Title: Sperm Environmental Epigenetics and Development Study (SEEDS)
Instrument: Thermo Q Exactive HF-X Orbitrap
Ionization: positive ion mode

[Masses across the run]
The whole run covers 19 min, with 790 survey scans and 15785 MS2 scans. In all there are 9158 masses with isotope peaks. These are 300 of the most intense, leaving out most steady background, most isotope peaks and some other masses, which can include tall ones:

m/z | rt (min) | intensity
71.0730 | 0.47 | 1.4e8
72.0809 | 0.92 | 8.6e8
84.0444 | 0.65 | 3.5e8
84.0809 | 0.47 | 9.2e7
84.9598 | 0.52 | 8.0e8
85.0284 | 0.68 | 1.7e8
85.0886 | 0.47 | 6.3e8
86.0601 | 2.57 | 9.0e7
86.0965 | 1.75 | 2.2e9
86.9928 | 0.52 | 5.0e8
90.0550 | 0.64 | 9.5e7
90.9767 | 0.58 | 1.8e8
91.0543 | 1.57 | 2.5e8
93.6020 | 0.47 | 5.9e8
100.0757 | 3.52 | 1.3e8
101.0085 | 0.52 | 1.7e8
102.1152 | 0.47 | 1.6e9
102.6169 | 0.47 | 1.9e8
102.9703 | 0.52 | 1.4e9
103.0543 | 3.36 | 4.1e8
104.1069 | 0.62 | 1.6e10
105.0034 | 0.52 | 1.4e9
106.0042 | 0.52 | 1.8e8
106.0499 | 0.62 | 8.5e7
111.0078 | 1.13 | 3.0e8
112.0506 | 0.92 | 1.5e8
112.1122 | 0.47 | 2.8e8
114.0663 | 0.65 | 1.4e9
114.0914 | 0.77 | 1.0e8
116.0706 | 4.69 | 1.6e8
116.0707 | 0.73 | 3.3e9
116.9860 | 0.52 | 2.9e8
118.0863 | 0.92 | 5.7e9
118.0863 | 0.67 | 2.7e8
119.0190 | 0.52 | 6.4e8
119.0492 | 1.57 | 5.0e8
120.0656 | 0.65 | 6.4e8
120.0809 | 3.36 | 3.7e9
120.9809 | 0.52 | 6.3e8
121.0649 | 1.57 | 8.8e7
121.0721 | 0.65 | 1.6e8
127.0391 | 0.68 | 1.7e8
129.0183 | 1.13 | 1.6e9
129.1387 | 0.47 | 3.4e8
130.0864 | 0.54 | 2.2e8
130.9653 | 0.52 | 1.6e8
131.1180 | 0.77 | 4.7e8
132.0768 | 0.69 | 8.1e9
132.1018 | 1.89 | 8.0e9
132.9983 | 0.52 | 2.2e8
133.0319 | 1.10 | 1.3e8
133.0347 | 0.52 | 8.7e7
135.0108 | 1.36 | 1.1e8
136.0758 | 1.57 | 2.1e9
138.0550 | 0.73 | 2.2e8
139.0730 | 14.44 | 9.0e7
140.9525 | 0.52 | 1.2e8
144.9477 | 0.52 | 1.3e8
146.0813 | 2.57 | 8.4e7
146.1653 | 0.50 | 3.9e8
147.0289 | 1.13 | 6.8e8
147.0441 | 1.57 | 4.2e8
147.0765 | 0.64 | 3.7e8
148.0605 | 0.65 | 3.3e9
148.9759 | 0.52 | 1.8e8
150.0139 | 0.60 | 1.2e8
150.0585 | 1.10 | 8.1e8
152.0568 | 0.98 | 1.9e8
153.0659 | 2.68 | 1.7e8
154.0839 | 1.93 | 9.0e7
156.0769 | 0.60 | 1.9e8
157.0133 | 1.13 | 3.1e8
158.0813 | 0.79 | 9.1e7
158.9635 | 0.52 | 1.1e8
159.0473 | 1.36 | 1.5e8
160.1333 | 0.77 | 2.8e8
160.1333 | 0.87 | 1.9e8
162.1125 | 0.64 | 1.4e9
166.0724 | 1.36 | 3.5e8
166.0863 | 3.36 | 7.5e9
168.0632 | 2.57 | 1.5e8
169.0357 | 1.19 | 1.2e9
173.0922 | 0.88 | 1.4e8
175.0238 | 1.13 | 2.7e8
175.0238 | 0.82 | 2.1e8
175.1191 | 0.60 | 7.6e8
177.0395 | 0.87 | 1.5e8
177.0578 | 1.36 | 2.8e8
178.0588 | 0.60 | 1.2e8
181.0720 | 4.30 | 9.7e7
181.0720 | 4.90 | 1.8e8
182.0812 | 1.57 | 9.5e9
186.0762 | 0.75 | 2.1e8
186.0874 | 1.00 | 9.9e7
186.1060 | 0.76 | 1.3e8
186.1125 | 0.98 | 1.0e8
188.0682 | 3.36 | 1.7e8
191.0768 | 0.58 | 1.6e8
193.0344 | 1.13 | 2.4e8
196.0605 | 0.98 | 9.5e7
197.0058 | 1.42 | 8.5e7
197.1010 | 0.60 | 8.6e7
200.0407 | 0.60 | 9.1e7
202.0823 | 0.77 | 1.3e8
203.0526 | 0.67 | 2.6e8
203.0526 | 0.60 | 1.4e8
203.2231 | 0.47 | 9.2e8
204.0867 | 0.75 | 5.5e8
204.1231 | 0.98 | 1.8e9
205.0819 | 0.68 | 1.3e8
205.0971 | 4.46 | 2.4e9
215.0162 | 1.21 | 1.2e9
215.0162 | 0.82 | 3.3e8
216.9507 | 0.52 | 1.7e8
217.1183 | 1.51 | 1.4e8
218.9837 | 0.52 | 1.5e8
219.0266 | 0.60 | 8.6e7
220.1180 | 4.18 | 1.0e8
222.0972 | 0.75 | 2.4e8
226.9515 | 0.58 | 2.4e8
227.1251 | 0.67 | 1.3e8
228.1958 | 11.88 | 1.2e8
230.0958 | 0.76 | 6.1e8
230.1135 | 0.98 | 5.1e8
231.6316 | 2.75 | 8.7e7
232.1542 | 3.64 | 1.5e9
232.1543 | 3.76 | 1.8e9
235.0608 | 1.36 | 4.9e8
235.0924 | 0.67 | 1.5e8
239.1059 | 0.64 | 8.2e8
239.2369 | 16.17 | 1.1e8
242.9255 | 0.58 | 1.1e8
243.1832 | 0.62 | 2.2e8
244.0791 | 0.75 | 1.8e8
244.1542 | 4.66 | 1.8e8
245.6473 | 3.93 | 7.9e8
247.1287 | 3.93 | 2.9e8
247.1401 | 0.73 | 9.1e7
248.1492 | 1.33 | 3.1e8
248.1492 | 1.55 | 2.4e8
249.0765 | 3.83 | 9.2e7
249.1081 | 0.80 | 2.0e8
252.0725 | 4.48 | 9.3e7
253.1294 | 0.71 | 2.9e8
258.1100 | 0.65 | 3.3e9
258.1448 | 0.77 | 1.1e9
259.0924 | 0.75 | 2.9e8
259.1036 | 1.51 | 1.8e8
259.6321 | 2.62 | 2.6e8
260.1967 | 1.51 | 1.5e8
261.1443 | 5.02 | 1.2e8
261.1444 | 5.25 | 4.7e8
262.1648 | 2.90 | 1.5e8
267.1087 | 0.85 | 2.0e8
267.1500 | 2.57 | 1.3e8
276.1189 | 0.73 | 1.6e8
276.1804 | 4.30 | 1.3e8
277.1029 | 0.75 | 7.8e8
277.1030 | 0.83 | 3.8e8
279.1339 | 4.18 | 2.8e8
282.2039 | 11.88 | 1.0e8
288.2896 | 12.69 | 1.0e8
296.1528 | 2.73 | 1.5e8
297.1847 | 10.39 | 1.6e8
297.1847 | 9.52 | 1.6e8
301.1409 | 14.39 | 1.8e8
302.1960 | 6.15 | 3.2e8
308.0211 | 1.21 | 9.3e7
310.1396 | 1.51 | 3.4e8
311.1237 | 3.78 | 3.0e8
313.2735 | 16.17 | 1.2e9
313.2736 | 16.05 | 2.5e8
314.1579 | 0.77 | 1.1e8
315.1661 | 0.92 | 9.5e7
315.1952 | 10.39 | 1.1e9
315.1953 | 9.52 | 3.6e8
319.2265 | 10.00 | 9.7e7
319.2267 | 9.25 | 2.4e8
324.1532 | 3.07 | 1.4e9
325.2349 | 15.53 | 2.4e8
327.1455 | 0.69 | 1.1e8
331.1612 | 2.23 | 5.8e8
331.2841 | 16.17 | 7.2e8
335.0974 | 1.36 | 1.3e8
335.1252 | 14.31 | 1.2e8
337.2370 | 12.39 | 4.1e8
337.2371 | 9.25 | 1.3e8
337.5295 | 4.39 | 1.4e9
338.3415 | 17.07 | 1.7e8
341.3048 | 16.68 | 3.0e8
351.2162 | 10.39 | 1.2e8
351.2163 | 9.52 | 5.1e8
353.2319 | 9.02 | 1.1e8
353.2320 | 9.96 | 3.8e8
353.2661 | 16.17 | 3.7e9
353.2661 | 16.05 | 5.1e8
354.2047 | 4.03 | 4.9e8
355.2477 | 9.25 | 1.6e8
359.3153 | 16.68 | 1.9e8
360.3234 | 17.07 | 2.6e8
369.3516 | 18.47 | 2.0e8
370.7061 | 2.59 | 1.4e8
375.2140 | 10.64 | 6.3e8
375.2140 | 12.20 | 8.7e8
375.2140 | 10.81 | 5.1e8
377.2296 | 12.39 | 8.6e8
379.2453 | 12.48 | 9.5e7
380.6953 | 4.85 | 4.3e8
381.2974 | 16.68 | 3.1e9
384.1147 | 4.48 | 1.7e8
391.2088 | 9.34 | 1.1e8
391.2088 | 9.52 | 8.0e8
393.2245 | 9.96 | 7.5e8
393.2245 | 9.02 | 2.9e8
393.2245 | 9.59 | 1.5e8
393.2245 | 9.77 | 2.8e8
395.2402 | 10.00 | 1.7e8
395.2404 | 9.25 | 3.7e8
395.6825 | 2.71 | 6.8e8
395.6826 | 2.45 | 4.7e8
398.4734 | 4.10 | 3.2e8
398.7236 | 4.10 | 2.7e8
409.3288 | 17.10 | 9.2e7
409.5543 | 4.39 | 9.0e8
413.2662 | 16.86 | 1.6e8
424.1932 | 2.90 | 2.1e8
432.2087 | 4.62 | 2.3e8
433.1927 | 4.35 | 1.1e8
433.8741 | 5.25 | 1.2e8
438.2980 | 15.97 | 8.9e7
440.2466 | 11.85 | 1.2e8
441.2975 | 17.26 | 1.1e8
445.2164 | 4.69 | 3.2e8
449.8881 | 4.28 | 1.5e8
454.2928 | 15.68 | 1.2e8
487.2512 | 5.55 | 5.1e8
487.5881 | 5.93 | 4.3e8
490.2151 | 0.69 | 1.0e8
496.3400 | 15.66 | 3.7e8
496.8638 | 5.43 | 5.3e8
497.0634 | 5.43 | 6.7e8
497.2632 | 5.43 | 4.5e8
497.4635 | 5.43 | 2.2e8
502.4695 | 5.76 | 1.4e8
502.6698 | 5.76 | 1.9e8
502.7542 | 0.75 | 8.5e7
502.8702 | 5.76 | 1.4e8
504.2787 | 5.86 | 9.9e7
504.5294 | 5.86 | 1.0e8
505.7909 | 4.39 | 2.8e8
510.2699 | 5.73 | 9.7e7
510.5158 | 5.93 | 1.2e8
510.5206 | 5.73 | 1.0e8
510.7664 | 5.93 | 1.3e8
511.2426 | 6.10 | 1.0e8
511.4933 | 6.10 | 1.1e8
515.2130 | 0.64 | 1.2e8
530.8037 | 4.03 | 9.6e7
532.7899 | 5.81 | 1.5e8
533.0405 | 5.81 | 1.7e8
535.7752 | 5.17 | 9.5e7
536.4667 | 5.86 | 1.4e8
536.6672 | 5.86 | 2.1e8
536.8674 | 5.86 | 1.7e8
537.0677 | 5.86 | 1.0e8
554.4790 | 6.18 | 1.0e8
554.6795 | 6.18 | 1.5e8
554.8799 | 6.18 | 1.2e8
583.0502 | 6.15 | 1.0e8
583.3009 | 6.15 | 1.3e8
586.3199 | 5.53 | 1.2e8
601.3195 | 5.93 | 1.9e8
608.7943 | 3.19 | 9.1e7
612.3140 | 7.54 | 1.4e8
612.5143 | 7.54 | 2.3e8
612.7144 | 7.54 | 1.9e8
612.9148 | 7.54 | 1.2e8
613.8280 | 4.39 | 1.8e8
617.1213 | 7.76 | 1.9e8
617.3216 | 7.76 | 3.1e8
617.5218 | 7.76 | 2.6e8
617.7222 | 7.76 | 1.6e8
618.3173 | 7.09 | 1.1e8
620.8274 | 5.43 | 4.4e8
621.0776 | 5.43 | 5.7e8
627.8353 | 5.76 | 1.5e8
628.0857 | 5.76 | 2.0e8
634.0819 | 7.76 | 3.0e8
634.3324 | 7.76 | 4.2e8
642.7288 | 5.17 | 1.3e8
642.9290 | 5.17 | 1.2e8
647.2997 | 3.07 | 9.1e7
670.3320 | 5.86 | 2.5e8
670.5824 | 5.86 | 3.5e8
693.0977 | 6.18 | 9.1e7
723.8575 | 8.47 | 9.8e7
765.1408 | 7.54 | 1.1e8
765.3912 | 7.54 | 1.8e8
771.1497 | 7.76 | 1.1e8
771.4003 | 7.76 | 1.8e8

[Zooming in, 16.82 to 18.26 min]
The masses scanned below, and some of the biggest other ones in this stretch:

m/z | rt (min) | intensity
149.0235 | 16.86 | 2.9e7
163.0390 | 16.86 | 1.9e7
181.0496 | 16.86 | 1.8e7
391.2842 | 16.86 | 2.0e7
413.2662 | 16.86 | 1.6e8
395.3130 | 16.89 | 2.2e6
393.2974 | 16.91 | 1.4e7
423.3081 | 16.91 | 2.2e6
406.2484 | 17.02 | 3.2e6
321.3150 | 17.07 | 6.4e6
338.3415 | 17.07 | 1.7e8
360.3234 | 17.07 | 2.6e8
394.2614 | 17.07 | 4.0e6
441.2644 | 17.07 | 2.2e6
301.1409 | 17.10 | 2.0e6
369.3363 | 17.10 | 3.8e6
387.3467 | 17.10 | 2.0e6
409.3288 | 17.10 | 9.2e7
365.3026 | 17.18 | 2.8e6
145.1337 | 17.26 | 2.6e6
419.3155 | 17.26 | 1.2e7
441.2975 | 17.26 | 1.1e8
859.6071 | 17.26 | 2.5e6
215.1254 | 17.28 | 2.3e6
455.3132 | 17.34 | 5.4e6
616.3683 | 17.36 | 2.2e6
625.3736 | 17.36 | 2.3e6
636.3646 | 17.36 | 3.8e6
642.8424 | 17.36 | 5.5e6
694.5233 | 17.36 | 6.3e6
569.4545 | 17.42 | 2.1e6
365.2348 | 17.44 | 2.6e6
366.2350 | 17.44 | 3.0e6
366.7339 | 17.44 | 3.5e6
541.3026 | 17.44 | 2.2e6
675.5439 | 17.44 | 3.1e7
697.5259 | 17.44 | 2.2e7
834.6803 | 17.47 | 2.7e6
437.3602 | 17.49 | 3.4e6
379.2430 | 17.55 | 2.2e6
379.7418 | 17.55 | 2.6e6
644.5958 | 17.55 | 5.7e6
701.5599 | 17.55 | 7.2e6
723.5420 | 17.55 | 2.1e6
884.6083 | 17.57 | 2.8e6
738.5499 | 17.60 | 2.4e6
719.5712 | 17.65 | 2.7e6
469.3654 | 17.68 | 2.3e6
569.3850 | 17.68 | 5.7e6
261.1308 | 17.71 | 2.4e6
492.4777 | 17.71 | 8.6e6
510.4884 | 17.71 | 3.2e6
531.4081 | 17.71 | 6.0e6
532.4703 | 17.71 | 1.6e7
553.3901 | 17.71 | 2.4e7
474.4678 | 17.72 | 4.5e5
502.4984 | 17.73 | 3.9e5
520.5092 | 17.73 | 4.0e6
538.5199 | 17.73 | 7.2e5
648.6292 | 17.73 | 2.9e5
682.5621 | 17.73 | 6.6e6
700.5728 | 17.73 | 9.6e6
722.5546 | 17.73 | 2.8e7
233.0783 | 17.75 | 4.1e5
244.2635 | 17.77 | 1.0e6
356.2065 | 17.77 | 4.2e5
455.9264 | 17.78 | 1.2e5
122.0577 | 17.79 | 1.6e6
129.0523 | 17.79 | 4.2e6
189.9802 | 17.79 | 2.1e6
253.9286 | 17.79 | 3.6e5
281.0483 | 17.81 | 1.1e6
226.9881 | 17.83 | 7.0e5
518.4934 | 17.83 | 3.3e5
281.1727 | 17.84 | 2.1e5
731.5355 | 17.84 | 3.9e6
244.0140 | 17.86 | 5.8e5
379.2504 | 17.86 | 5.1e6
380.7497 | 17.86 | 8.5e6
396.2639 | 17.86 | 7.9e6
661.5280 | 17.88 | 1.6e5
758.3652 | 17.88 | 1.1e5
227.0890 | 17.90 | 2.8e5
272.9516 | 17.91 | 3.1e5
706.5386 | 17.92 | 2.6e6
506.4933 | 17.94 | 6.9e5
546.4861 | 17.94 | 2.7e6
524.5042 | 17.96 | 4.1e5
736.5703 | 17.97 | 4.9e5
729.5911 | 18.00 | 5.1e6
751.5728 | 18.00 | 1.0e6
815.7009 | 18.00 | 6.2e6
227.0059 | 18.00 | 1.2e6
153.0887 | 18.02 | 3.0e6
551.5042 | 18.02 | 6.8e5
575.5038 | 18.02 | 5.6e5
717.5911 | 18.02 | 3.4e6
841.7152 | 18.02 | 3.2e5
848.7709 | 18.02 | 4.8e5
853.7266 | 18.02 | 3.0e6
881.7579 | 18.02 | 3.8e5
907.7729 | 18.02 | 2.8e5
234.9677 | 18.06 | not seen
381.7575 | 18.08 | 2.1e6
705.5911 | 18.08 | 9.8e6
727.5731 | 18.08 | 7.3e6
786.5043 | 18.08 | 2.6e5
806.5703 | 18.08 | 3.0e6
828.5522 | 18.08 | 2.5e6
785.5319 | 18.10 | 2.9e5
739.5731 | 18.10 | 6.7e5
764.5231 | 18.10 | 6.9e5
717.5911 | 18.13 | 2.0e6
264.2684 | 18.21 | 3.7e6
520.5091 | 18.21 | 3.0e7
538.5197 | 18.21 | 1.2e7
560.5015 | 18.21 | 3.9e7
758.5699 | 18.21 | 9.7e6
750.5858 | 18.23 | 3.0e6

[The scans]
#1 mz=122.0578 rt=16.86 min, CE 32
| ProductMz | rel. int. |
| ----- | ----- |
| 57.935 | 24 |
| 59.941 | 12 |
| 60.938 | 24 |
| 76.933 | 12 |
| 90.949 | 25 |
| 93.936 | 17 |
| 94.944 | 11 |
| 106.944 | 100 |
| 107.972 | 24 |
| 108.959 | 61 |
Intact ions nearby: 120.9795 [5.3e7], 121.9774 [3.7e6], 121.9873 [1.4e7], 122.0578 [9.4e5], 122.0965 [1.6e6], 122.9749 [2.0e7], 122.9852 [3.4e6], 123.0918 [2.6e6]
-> Likely inorganic or metal-containing ion. The spectrum may be mixed.

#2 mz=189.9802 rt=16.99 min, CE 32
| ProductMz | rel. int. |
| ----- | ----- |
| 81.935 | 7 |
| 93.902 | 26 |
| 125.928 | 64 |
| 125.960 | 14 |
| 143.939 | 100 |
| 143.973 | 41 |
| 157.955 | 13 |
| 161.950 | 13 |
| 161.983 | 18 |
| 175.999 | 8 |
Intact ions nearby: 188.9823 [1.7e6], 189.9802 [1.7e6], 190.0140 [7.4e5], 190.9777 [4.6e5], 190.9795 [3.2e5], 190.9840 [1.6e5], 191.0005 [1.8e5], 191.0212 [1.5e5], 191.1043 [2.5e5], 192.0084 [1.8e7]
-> Likely inorganic or metal-containing ion.

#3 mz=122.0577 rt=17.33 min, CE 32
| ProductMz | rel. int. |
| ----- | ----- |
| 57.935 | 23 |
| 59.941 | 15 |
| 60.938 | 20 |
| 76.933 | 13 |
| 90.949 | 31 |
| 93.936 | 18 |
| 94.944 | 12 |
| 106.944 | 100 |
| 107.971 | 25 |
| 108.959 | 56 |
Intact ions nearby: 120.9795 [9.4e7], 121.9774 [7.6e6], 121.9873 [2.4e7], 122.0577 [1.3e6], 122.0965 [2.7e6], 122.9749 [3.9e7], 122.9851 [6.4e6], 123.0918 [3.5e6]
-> Likely inorganic or metal-containing ion. The spectrum may be mixed.

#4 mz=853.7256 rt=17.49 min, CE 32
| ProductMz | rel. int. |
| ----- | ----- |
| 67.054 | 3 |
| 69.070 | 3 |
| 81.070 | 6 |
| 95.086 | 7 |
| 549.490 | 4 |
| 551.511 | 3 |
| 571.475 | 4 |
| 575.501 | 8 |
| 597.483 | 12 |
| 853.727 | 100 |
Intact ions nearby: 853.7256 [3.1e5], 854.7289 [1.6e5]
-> Best ion formula, uncertain: C53H98NaO6+.
Fragment ions: m/z 853.727 precursor; m/z 575.501 C35H68NaO4+; m/z 549.490 C35H65O4+; m/z 95.086 C7H11+; m/z 81.070 C6H9+; m/z 69.070 C5H9+; m/z 67.054 C5H7+

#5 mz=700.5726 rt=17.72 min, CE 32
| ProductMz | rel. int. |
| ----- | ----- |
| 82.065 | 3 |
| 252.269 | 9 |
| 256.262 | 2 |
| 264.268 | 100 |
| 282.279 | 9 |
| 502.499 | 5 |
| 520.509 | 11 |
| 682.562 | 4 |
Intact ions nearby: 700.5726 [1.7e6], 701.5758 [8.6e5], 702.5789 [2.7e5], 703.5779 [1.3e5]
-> Lipid: HexCer 18:1;O2/16:0 (C40H77NO8, [M+H]+). Double-bond positions are not determined.
Fragment ions: m/z 682.562 C40H76NO7+ (H2O lost); m/z 520.509 C34H66NO2+; m/z 502.499 C34H64NO+; m/z 282.279 C18H36NO+; m/z 264.268 C18H34N+; m/z 252.269 C17H34N+

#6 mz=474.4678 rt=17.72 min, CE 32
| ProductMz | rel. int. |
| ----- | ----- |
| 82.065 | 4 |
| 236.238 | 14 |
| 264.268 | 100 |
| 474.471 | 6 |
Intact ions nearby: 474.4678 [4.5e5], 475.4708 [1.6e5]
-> C32H60NO+; most likely C32H63NO3 as [M+H-2H2O]+. No structure assigned.
Fragment ions: m/z 474.471 precursor; m/z 264.268 C18H34N+; m/z 236.238 C16H30N+

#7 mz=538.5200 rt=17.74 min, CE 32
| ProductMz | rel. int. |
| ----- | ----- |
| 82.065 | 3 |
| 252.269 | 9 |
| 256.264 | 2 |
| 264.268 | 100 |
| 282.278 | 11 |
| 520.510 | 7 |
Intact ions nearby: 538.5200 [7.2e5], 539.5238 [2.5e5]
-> Cer 18:1;O2/16:0, C34H67NO3, [M+H]+; ceramide by its class-specific fragments.
Fragment ions: m/z 520.510 C34H66NO2+ (H2O lost); m/z 264.268 C18H34N+; m/z 252.269 C17H34N+

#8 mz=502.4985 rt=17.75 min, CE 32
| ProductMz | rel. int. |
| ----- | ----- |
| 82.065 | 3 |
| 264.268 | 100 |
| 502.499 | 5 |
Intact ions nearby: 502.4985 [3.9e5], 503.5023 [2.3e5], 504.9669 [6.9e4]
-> C34H64NO+; most likely C34H67NO3 as [M+H-2H2O]+. No structure assigned.
Fragment ions: m/z 502.499 precursor; m/z 264.268 C18H34N+

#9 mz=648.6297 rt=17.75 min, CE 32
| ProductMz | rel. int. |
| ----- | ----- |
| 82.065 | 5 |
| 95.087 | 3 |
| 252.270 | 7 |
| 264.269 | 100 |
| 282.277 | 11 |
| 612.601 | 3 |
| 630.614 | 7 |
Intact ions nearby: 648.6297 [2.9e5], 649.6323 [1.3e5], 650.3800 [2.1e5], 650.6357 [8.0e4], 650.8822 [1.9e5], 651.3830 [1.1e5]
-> C42H82NO3+; most likely C42H81NO3 as [M+H]+. No structure assigned. Likely class: Sphingolipids.
Fragment ions: m/z 264.269 C18H34N+; m/z 252.270 C17H34N+; m/z 82.065 C5H8N+

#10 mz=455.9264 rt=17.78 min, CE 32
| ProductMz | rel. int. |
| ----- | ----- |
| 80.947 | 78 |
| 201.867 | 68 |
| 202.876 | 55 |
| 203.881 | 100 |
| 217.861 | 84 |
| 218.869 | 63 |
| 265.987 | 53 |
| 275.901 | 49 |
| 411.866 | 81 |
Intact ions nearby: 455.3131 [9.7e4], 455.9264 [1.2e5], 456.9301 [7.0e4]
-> Likely inorganic or metal-containing ion.

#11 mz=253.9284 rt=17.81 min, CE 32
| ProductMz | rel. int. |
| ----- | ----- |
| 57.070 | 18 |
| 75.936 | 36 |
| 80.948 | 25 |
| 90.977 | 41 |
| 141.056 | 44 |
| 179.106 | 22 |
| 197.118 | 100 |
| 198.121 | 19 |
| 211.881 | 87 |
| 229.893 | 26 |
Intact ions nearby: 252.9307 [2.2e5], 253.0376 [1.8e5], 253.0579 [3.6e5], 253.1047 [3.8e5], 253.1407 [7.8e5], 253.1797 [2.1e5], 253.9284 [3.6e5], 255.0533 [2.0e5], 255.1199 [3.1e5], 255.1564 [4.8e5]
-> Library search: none. No confident formula. Precursor loses C3H6 to 211.881.

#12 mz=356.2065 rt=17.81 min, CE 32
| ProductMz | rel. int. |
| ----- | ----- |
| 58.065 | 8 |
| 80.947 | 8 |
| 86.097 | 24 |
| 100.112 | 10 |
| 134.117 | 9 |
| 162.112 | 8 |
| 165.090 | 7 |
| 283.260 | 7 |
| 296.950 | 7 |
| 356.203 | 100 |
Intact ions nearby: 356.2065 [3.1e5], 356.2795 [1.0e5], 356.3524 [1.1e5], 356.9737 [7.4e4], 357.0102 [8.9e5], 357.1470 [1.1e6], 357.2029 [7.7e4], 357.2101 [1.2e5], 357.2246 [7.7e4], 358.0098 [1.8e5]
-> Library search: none. No confident formula. Low-mass fragments fit 100.112 C6H14N+, 86.097 C5H12N+, 58.065 C3H8N+. Often a marker: 86.097 (leucine or isoleucine immonium); isomers are possible.

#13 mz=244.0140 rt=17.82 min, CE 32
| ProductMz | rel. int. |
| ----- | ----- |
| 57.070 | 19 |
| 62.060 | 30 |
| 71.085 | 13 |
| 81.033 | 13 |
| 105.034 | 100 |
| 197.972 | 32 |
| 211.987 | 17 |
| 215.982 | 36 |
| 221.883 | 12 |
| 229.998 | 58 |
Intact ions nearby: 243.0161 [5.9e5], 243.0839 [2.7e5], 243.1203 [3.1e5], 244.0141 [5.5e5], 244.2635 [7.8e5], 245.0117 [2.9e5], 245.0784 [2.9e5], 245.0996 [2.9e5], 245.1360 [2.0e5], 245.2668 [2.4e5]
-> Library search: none. Ranked ion formulas (unconfirmed): C5H12NO6P2+, score 0.09. Precursor loses C2H4 to 215.982, C2H6O to 197.972. Low-mass fragments fit 62.060 C2H8NO+. The spectrum may be mixed.

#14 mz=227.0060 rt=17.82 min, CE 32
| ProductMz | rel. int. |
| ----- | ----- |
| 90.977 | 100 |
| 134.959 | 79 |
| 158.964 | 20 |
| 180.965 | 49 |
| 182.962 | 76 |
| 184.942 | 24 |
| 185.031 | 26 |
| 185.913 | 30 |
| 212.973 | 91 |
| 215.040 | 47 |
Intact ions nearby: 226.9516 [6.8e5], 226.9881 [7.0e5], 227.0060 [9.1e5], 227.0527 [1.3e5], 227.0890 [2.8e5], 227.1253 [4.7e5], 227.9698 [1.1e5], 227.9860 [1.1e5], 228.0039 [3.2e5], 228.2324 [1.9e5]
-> Likely inorganic or metal-containing ion. The spectrum may be mixed.

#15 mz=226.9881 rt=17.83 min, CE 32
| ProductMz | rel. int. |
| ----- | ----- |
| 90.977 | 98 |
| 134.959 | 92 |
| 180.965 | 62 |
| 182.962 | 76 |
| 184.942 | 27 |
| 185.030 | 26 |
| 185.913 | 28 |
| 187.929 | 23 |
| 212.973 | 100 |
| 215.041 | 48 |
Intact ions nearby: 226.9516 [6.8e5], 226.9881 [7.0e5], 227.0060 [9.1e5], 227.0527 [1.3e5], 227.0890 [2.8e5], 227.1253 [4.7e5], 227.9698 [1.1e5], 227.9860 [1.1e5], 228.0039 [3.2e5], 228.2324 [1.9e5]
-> Likely inorganic or metal-containing ion. The spectrum may be mixed.

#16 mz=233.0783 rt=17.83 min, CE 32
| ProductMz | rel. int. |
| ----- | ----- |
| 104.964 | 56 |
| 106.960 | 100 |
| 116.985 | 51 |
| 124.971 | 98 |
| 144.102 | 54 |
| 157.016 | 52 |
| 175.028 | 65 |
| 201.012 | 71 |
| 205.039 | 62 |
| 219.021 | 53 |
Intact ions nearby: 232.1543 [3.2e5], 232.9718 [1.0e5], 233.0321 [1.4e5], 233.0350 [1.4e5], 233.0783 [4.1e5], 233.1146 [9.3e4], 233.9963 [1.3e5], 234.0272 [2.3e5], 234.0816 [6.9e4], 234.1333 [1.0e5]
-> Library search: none. No confident formula. Low-mass fragments fit 144.102 C7H14NO2+. The spectrum may be mixed.

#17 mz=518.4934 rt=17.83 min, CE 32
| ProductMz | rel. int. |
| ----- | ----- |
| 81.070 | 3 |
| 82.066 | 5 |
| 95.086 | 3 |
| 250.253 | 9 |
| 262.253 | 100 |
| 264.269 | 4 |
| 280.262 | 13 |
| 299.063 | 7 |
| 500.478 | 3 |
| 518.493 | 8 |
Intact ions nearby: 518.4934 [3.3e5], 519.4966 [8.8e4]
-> C34H64NO2+; most likely C34H65NO3 as [M+H-H2O]+. No structure assigned.
Fragment ions: m/z 518.493 precursor; m/z 264.269 C18H34N+; m/z 262.253 C18H32N+; m/z 250.253 C17H32N+; m/z 82.066 C5H8N+

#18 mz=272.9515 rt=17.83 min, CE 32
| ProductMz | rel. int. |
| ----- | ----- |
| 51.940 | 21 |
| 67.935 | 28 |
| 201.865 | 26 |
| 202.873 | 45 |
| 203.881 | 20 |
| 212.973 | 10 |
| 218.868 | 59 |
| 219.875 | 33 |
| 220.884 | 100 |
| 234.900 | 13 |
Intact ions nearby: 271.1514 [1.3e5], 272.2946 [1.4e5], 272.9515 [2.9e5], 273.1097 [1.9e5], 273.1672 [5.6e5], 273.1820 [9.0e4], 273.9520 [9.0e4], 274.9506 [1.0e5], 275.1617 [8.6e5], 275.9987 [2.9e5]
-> Likely inorganic or metal-containing ion. The spectrum may be mixed.

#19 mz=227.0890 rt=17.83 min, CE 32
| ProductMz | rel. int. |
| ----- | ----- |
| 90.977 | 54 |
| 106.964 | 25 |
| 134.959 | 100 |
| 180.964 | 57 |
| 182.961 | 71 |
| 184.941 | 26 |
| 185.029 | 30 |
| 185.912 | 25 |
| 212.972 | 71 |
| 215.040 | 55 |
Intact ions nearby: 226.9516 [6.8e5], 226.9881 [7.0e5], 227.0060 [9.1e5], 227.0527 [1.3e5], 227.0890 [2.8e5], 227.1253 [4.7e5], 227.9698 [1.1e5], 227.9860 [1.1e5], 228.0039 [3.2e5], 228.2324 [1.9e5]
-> Likely inorganic or metal-containing ion. The spectrum may be mixed.

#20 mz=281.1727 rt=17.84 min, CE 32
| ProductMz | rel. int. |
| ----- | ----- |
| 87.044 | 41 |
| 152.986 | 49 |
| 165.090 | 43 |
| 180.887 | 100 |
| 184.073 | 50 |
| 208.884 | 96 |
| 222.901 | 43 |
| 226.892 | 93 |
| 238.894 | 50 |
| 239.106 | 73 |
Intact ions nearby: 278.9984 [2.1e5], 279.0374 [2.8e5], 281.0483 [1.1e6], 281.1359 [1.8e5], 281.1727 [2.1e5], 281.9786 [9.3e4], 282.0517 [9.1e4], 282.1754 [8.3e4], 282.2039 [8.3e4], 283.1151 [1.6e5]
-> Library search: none. No confident formula. Low-mass fragments fit 87.044 C4H7O2+. The spectrum may be mixed.

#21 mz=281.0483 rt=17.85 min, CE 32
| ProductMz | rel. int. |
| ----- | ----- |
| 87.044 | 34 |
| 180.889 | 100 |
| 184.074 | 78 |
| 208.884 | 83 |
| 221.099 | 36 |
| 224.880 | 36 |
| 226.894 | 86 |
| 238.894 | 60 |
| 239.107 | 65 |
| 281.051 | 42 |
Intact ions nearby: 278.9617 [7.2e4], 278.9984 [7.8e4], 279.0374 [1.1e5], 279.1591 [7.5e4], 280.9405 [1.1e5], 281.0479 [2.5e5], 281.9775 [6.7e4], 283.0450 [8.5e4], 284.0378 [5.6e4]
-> Likely inorganic or metal-containing ion. A better scan would help confirm this.

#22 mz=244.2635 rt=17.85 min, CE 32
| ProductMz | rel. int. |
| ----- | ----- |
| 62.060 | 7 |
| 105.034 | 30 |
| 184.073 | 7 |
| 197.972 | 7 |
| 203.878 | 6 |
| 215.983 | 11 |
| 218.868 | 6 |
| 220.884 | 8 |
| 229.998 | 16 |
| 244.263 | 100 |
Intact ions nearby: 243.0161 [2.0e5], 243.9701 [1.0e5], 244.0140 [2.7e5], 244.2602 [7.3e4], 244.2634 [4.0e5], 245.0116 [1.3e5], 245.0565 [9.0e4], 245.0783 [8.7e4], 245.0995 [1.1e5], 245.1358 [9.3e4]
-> C15H34NO+; most likely C15H33NO as [M+H]+. No structure assigned. The spectrum may be mixed.

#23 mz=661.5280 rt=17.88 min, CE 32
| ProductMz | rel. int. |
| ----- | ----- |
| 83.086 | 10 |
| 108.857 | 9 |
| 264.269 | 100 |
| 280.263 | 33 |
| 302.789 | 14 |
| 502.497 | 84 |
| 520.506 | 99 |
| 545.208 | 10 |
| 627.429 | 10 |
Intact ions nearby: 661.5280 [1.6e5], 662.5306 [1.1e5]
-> Probably PE-Cer 34:1;O2, C36H73N2O6P, as [M+H]+.
Fragment ions: m/z 502.497 C34H64NO+; m/z 264.269 C18H34N+; m/z 83.086 C6H11+

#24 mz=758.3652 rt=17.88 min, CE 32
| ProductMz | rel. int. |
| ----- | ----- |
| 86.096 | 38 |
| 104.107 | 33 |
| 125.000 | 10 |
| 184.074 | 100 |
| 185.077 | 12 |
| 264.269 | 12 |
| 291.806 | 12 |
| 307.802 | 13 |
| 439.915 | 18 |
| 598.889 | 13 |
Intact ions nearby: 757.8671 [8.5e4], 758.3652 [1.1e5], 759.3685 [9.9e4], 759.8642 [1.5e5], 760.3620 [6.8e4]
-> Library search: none. No confident formula. Low-mass fragments fit 104.107 C5H14NO+, 86.096 C5H12N+. Often a marker: 104.107 (choline); isomers are possible.

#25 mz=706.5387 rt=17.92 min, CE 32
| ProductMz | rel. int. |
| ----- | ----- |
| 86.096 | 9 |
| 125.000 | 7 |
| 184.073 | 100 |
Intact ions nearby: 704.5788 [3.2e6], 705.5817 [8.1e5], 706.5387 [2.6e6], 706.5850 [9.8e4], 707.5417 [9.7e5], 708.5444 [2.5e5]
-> [M+H]+ of PC 30:0, C38H76NO8P (rule-based lipid annotation).
Fragment ions: m/z 184.073 C5H15NO4P+; m/z 125.000 C2H6O4P+; m/z 86.096 C5H12N+

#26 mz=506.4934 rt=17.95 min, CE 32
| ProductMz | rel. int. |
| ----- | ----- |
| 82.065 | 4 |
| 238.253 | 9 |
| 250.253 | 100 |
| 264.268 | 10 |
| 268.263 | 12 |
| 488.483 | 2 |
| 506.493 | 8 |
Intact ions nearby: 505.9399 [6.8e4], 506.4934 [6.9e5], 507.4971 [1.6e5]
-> C33H64NO2+; most likely C33H65NO3 as [M+H-H2O]+. No structure assigned.
Fragment ions: m/z 506.493 precursor; m/z 268.263 C17H34NO+; m/z 264.268 C18H34N+; m/z 250.253 C17H32N+; m/z 238.253 C16H32N+; m/z 82.065 C5H8N+

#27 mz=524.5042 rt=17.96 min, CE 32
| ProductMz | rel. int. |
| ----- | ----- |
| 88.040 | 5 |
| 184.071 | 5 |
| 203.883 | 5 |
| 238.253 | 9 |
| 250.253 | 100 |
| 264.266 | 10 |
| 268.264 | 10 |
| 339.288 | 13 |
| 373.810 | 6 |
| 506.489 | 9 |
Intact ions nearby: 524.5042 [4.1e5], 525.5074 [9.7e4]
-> A weak lead: Cer 33:1;O2, C33H65NO3, [M+H]+. A better scan would help confirm this.
Fragment ions: m/z 268.264 C17H34NO+; m/z 250.253 C17H32N+; m/z 238.253 C16H32N+; m/z 88.040 C3H6NO2+

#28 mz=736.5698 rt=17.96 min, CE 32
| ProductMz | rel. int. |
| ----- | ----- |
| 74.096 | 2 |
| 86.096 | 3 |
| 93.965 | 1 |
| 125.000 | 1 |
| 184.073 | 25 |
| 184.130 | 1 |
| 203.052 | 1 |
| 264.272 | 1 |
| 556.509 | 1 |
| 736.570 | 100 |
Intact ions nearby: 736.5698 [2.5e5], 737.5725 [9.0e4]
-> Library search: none. No confident formula. Low-mass fragments fit 86.096 C5H12N+, 74.096 C4H12N+.

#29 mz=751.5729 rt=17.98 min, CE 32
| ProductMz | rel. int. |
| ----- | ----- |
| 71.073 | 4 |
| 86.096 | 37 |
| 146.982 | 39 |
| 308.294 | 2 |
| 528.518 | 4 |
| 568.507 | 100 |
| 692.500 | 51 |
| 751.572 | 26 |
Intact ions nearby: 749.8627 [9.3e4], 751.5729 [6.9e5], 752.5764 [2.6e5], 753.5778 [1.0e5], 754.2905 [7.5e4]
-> C41H81N2NaO6P+; most likely C41H81N2O6P as [M+Na]+. No structure assigned.
Fragment ions: m/z 751.572 precursor; m/z 692.500 C38H72NNaO6P+ (C3H9N lost); m/z 568.507 C36H67NNaO2+; m/z 146.982 C2H5NaO4P+; m/z 86.096 C5H12N+

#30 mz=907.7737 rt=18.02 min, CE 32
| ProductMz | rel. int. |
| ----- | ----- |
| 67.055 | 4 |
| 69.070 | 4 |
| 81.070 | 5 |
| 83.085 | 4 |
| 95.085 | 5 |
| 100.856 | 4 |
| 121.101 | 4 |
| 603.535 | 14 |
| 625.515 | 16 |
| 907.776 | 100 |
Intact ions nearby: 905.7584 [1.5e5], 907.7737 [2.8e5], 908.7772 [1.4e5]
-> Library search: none. No confident formula. Low-mass fragments fit 121.101 C9H13+, 95.085 C7H11+, 83.085 C6H11+, 81.070 C6H9+, 69.070 C5H9+, 67.055 C5H7+.

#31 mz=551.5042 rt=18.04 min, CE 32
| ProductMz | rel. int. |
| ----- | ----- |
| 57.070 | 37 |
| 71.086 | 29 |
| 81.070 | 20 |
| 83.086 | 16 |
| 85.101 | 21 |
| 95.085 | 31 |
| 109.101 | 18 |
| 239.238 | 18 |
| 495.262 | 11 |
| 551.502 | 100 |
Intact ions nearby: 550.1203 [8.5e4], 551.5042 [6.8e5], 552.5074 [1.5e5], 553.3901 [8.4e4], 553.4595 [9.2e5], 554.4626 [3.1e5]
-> Ion formula C35H67O4+; adduct and structure open. Likely class: Glycerolipids.
Fragment ions: m/z 551.502 precursor; m/z 109.101 C8H13+; m/z 95.085 C7H11+; m/z 85.101 C6H13+; m/z 83.086 C6H11+; m/z 81.070 C6H9+; m/z 71.086 C5H11+; m/z 57.070 C4H9+

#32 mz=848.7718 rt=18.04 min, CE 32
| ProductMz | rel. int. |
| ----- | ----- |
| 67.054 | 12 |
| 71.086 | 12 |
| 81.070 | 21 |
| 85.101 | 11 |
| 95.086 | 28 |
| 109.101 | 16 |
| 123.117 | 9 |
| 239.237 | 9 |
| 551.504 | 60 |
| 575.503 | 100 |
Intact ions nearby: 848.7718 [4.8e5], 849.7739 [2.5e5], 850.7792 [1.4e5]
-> [M+NH4]+ of TG 50:2, C53H98O6 (rule-based lipid annotation).
Fragment ions: m/z 575.503 C37H67O4+; m/z 551.504 C35H67O4+; m/z 239.237 C16H31O+; m/z 123.117 C9H15+; m/z 109.101 C8H13+; m/z 95.086 C7H11+; m/z 85.101 C6H13+; m/z 81.070 C6H9+; m/z 71.086 C5H11+; m/z 67.054 C5H7+

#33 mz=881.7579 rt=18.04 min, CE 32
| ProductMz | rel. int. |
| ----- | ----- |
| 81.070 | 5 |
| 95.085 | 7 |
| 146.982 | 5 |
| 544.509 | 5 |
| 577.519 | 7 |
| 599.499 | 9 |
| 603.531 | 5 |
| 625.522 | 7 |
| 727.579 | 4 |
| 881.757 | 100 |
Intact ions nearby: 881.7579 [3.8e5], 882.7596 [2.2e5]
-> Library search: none. No confident formula. Low-mass fragments fit 95.085 C7H11+, 81.070 C6H9+.

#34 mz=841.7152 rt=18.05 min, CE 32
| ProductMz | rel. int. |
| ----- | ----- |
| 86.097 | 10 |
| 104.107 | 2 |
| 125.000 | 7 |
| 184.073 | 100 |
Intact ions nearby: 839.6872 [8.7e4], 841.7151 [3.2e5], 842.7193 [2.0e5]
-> SM 44:2;O2, C49H97N2O6P, [M+H]+; sphingomyelin by its class-specific fragments.
Fragment ions: m/z 184.073 C5H15NO4P+; m/z 125.000 C2H6O4P+; m/z 86.097 C5H12N+

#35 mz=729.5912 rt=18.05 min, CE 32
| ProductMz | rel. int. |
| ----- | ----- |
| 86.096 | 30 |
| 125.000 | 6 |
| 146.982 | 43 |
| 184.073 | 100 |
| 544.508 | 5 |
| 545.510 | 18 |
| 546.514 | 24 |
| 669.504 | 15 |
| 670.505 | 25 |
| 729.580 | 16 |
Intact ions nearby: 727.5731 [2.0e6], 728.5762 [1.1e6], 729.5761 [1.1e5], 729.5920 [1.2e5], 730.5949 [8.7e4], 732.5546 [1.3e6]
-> Elutes with scan 29, and the two masses fit one molecule, C41H81N2O6P, as [M+Na]+ there and [M+H]+ here. Lipid SM 36:2;O2 (C41H81N2O6P, [M+H]+); chains and positions are not fixed.
Fragment ions: m/z 545.510 C40H65+; m/z 544.508 C36H66NO2+; m/z 184.073 C5H15NO4P+; m/z 125.000 C2H6O4P+; m/z 86.096 C5H12N+

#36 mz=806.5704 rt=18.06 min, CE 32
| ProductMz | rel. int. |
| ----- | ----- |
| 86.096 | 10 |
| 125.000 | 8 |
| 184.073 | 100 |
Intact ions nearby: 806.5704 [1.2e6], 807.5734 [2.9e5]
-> PC 38:6, C46H80NO8P, [M+H]+; phosphatidylcholine by its class-specific fragments.
Fragment ions: m/z 184.073 C5H15NO4P+; m/z 125.000 C2H6O4P+; m/z 86.096 C5H12N+

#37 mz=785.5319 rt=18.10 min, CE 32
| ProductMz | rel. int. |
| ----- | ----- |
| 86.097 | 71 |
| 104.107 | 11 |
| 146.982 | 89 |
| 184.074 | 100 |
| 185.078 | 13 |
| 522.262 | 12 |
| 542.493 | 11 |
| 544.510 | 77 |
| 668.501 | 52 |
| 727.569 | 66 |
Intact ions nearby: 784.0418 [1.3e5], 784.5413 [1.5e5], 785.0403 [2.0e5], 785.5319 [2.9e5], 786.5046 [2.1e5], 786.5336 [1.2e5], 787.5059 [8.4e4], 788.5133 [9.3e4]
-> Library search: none. No confident formula. Low-mass fragments fit 104.107 C5H14NO+, 86.097 C5H12N+.

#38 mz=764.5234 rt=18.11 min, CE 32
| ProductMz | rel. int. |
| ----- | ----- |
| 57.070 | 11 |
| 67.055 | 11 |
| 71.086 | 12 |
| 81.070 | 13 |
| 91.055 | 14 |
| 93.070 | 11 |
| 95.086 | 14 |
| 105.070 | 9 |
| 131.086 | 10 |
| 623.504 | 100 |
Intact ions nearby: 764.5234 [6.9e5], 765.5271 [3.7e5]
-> Ion formula C43H75NO8P+; adduct and structure open.
Fragment ions: m/z 623.504 C41H67O4+; m/z 131.086 C10H11+; m/z 105.070 C8H9+; m/z 95.086 C7H11+; m/z 93.070 C7H9+; m/z 91.055 C7H7+; m/z 81.070 C6H9+; m/z 71.086 C5H11+; m/z 67.055 C5H7+; m/z 57.070 C4H9+

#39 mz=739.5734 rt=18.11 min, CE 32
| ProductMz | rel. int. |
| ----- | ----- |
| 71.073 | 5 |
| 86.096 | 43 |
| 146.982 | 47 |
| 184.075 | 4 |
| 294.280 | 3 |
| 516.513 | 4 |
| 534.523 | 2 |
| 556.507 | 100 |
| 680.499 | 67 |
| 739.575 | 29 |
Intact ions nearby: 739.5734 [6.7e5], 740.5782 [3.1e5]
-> C40H81N2NaO6P+; most likely C40H81N2O6P as [M+Na]+. No structure assigned.
Fragment ions: m/z 739.575 precursor; m/z 680.499 C37H72NNaO6P+ (C3H9N lost); m/z 146.982 C2H5NaO4P+; m/z 86.096 C5H12N+

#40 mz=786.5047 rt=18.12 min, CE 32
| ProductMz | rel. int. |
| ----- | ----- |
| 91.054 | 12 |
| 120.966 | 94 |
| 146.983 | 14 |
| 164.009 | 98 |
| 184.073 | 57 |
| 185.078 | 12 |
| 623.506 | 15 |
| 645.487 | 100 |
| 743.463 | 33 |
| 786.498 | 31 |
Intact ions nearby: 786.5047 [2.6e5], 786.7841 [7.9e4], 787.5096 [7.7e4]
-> Ion formula C43H74NNaO8P+; adduct and structure open. Likely class: Glycerophospholipids.
Fragment ions: m/z 786.498 precursor; m/z 743.463 C41H69NaO8P+ (C2H5N lost); m/z 623.506 C41H67O4+; m/z 164.009 C2H8NNaO4P+; m/z 146.983 C2H5NaO4P+; m/z 91.054 C7H7+

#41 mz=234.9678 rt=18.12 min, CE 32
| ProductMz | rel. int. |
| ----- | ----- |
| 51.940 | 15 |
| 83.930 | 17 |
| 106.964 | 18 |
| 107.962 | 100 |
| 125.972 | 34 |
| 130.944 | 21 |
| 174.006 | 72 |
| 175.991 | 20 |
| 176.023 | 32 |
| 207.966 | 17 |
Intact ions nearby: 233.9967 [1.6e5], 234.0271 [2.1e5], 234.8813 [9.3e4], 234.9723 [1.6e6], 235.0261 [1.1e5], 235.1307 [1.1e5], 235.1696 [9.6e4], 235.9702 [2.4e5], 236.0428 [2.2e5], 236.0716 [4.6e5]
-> Likely inorganic or metal-containing ion.

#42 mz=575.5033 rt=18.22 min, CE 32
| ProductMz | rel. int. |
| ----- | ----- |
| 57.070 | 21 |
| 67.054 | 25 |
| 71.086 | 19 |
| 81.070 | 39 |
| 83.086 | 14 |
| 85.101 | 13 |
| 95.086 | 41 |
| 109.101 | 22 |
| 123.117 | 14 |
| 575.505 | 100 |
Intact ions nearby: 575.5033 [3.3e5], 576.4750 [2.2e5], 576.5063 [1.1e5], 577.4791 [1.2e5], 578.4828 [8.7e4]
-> Elutes with scan 32, which has this ion among its fragments, so it may be a piece formed before the scan. Going by this scan only: Ion formula C37H67O4+; adduct and structure open.
Fragment ions: m/z 575.505 precursor; m/z 123.117 C9H15+; m/z 109.101 C8H13+; m/z 95.086 C7H11+; m/z 85.101 C6H13+; m/z 83.086 C6H11+; m/z 81.070 C6H9+; m/z 71.086 C5H11+; m/z 67.054 C5H7+; m/z 57.070 C4H9+

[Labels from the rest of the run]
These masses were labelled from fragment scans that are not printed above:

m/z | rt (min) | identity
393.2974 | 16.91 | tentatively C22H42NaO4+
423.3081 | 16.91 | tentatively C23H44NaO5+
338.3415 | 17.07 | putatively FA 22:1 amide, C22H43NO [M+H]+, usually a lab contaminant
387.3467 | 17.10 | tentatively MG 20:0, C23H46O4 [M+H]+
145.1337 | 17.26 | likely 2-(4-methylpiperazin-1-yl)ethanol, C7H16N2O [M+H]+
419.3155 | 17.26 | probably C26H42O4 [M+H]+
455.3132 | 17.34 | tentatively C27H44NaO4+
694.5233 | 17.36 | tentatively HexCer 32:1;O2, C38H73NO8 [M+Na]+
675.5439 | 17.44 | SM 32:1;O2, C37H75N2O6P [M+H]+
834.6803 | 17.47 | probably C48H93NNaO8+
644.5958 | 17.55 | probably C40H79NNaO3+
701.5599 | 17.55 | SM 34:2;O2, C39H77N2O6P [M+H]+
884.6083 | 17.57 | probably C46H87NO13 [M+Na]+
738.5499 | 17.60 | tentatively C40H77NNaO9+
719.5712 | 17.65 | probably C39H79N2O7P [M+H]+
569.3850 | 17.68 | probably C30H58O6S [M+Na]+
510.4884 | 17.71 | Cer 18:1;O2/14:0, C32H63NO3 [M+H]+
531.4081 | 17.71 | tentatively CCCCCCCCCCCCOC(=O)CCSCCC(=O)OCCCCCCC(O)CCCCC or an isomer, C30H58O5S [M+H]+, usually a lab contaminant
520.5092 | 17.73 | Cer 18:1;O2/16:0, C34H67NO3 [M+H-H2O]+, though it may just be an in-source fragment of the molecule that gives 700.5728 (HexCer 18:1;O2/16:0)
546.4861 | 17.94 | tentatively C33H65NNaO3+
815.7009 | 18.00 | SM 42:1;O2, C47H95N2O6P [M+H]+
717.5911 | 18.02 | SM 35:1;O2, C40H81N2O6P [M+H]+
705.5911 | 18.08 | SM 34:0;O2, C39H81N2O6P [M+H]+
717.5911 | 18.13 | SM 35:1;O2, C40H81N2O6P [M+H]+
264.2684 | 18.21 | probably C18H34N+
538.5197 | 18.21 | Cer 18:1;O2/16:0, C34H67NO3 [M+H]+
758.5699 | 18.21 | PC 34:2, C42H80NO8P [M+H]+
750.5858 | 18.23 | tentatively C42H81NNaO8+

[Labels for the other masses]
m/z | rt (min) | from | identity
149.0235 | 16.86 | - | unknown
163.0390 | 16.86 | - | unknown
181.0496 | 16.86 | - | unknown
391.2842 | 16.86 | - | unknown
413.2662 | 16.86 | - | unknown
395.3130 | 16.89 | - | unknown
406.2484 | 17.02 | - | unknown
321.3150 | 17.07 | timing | probably [M+H-NH3]+ of the molecule that gives 338.3415 (putatively FA 22:1 amide), usually a lab contaminant
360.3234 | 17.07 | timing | probably [M+Na]+ of the molecule that gives 338.3415 (putatively FA 22:1 amide), usually a lab contaminant
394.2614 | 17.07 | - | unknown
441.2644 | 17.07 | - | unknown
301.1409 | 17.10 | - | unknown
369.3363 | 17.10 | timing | probably [M+H-H2O]+ of the molecule that gives 387.3467 (tentatively MG 20:0)
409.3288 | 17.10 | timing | probably [M+Na]+ of the molecule that gives 387.3467 (tentatively MG 20:0)
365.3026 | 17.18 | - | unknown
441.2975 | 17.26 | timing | probably [M+Na]+ of the molecule that gives 419.3155 (C26H42O4)
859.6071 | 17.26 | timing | probably [2M+Na]+ of the molecule that gives 419.3155 (C26H42O4)
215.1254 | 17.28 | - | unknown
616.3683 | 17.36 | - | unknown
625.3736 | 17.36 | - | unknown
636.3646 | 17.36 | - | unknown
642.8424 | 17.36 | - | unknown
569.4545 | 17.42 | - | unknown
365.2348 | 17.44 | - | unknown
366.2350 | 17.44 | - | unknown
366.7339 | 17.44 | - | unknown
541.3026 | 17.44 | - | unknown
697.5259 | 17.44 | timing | probably [M+Na]+ of the molecule that gives 675.5439 (SM 32:1;O2)
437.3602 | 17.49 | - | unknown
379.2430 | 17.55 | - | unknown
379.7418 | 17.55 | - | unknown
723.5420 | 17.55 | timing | probably [M+Na]+ of the molecule that gives 701.5599 (SM 34:2;O2)
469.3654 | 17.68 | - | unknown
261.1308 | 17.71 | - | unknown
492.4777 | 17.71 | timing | probably [M+H-H2O]+ of the molecule that gives 510.4884 (Cer 18:1;O2/14:0)
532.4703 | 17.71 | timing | probably [M+Na]+ of the molecule that gives 510.4884 (Cer 18:1;O2/14:0)
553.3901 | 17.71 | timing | probably [M+Na]+ of the molecule that gives 531.4081 (tentatively CCCCCCCCCCCCOC(=O)CCSCCC(=O)OCCCCCCC(O)CCCCC or an isomer), usually a lab contaminant
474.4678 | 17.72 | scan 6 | probably C32H63NO3 [M+H-2H2O]+
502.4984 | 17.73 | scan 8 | probably C34H67NO3 [M+H-2H2O]+
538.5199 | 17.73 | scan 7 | Cer 18:1;O2/16:0, C34H67NO3 [M+H]+
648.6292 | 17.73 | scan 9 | probably C42H81NO3 [M+H]+
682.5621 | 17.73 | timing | probably [M+H-H2O]+ of the molecule that gives 700.5728 (HexCer 18:1;O2/16:0)
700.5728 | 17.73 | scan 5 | HexCer 18:1;O2/16:0, C40H77NO8 [M+H]+
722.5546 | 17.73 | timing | probably [M+Na]+ of the molecule that gives 700.5728 (HexCer 18:1;O2/16:0)
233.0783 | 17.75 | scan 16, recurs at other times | unknown (perhaps background, or a peak's tail)
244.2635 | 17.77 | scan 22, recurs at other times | probably C15H33NO [M+H]+ (the spectrum may be mixed) (perhaps background, or a peak's tail)
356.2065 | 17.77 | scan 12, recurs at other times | unknown (perhaps background, or a peak's tail)
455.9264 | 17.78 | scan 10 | probably an inorganic or metal-containing ion
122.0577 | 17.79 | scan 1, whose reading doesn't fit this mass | unknown
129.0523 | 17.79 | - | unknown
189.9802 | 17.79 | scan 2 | probably an inorganic or metal-containing ion
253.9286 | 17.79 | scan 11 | unknown
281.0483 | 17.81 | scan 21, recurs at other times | probably an inorganic or metal-containing ion (perhaps background, or a peak's tail)
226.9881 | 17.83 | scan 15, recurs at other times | probably an inorganic or metal-containing ion (perhaps background, or a peak's tail)
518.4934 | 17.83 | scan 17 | probably C34H65NO3 [M+H-H2O]+
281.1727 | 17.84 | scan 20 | unknown
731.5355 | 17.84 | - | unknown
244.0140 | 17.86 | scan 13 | unknown
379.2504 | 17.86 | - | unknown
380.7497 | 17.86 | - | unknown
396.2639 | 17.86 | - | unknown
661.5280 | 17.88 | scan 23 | likely PE-Cer 34:1;O2, C36H73N2O6P [M+H]+
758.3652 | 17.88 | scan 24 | unknown
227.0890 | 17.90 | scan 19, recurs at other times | probably an inorganic or metal-containing ion (perhaps background, or a peak's tail)
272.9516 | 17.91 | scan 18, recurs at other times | probably an inorganic or metal-containing ion (perhaps background, or a peak's tail)
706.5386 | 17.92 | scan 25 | PC 30:0, C38H76NO8P [M+H]+
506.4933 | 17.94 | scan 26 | probably C33H65NO3 [M+H-H2O]+
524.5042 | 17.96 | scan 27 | tentatively Cer 33:1;O2, C33H65NO3 [M+H]+
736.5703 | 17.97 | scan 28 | unknown
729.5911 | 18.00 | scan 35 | SM 36:2;O2, C41H81N2O6P [M+H]+
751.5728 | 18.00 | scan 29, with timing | probably [M+Na]+ of the molecule that gives 729.5911 (SM 36:2;O2)
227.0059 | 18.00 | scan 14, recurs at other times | probably an inorganic or metal-containing ion (perhaps background, or a peak's tail)
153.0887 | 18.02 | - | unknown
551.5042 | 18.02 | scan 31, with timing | C35H67O4+, probably an in-source fragment of the molecule that gives 848.7709 (TG 50:2)
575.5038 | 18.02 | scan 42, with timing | C37H67O4+, probably an in-source fragment of the molecule that gives 848.7709 (TG 50:2)
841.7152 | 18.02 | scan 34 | SM 44:2;O2, C49H97N2O6P [M+H]+
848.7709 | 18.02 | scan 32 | TG 50:2, C53H98O6 [M+NH4]+
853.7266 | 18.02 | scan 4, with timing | probably [M+Na]+ of the molecule that gives 848.7709 (TG 50:2)
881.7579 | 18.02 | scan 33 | unknown
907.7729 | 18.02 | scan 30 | unknown
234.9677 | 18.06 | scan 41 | probably an inorganic or metal-containing ion (not in the survey scan, so doubtful)
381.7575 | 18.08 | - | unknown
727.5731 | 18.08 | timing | probably [M+Na]+ of the molecule that gives 705.5911 (SM 34:0;O2)
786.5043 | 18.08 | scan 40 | C43H74NNaO8P+
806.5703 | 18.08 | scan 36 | PC 38:6, C46H80NO8P [M+H]+
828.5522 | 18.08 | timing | probably [M+Na]+ of the molecule that gives 806.5703 (PC 38:6)
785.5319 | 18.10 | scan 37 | unknown
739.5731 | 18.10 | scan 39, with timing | probably [M+Na]+ of the molecule that gives 717.5911 (SM 35:1;O2)
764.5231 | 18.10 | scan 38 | C43H75NO8P+
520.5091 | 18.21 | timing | probably [M+H-H2O]+ of the molecule that gives 538.5197 (Cer 18:1;O2/16:0)
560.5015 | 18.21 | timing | probably [M+Na]+ of the molecule that gives 538.5197 (Cer 18:1;O2/16:0)

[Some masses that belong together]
- At 17.07 min, 3 masses probably come from one molecule, putatively FA 22:1 amide (C22H43NO), usually a lab contaminant: 338.3415 [M+H]+, 360.3234 [M+Na]+ and 321.3150 [M+H-NH3]+.
- At 17.10 min, 3 masses probably come from one molecule, tentatively MG 20:0 (C23H46O4): 387.3467 [M+H]+, 409.3288 [M+Na]+ and 369.3363 [M+H-H2O]+.
- At 17.26 min, 3 masses probably come from one molecule, C26H42O4: 419.3155 [M+H]+, 441.2975 [M+Na]+ and 859.6071 [2M+Na]+.
- At 17.44 min, 2 masses probably come from one molecule, SM 32:1;O2 (C37H75N2O6P): 675.5439 [M+H]+ and 697.5259 [M+Na]+.
- At 17.55 min, 2 masses probably come from one molecule, SM 34:2;O2 (C39H77N2O6P): 701.5599 [M+H]+ and 723.5420 [M+Na]+.
- At 17.71 min, 3 masses probably come from one molecule, Cer 18:1;O2/14:0 (C32H63NO3): 510.4884 [M+H]+, 532.4703 [M+Na]+ and 492.4777 [M+H-H2O]+.
- At 17.71 min, 2 masses probably come from one molecule, tentatively CCCCCCCCCCCCOC(=O)CCSCCC(=O)OCCCCCCC(O)CCCCC or an isomer (C30H58O5S), usually a lab contaminant: 531.4081 [M+H]+ and 553.3901 [M+Na]+.
- At 17.73 min, 3 masses probably come from one molecule, HexCer 18:1;O2/16:0 (C40H77NO8): 700.5728 [M+H]+, 722.5546 [M+Na]+ and 682.5621 [M+H-H2O]+.
- At 18.00 min, 2 masses probably come from one molecule, SM 36:2;O2 (C41H81N2O6P): 729.5911 [M+H]+ and 751.5728 [M+Na]+.
- At 18.02 min, 4 masses probably come from one molecule, TG 50:2 (C53H98O6): 848.7709 [M+NH4]+, 853.7266 [M+Na]+, 551.5042 fragment and 575.5038 fragment.
- At 18.08 min, 2 masses probably come from one molecule, PC 38:6 (C46H80NO8P): 806.5703 [M+H]+ and 828.5522 [M+Na]+.
- At 18.08 min, 2 masses probably come from one molecule, SM 34:0;O2 (C39H81N2O6P): 705.5911 [M+H]+ and 727.5731 [M+Na]+.
- At 18.13 min, 2 masses probably come from one molecule, SM 35:1;O2 (C40H81N2O6P): 717.5911 [M+H]+ and 739.5731 [M+Na]+.
- At 18.21 min, 3 masses probably come from one molecule, Cer 18:1;O2/16:0 (C34H67NO3): 538.5197 [M+H]+, 560.5015 [M+Na]+ and 520.5091 [M+H-H2O]+.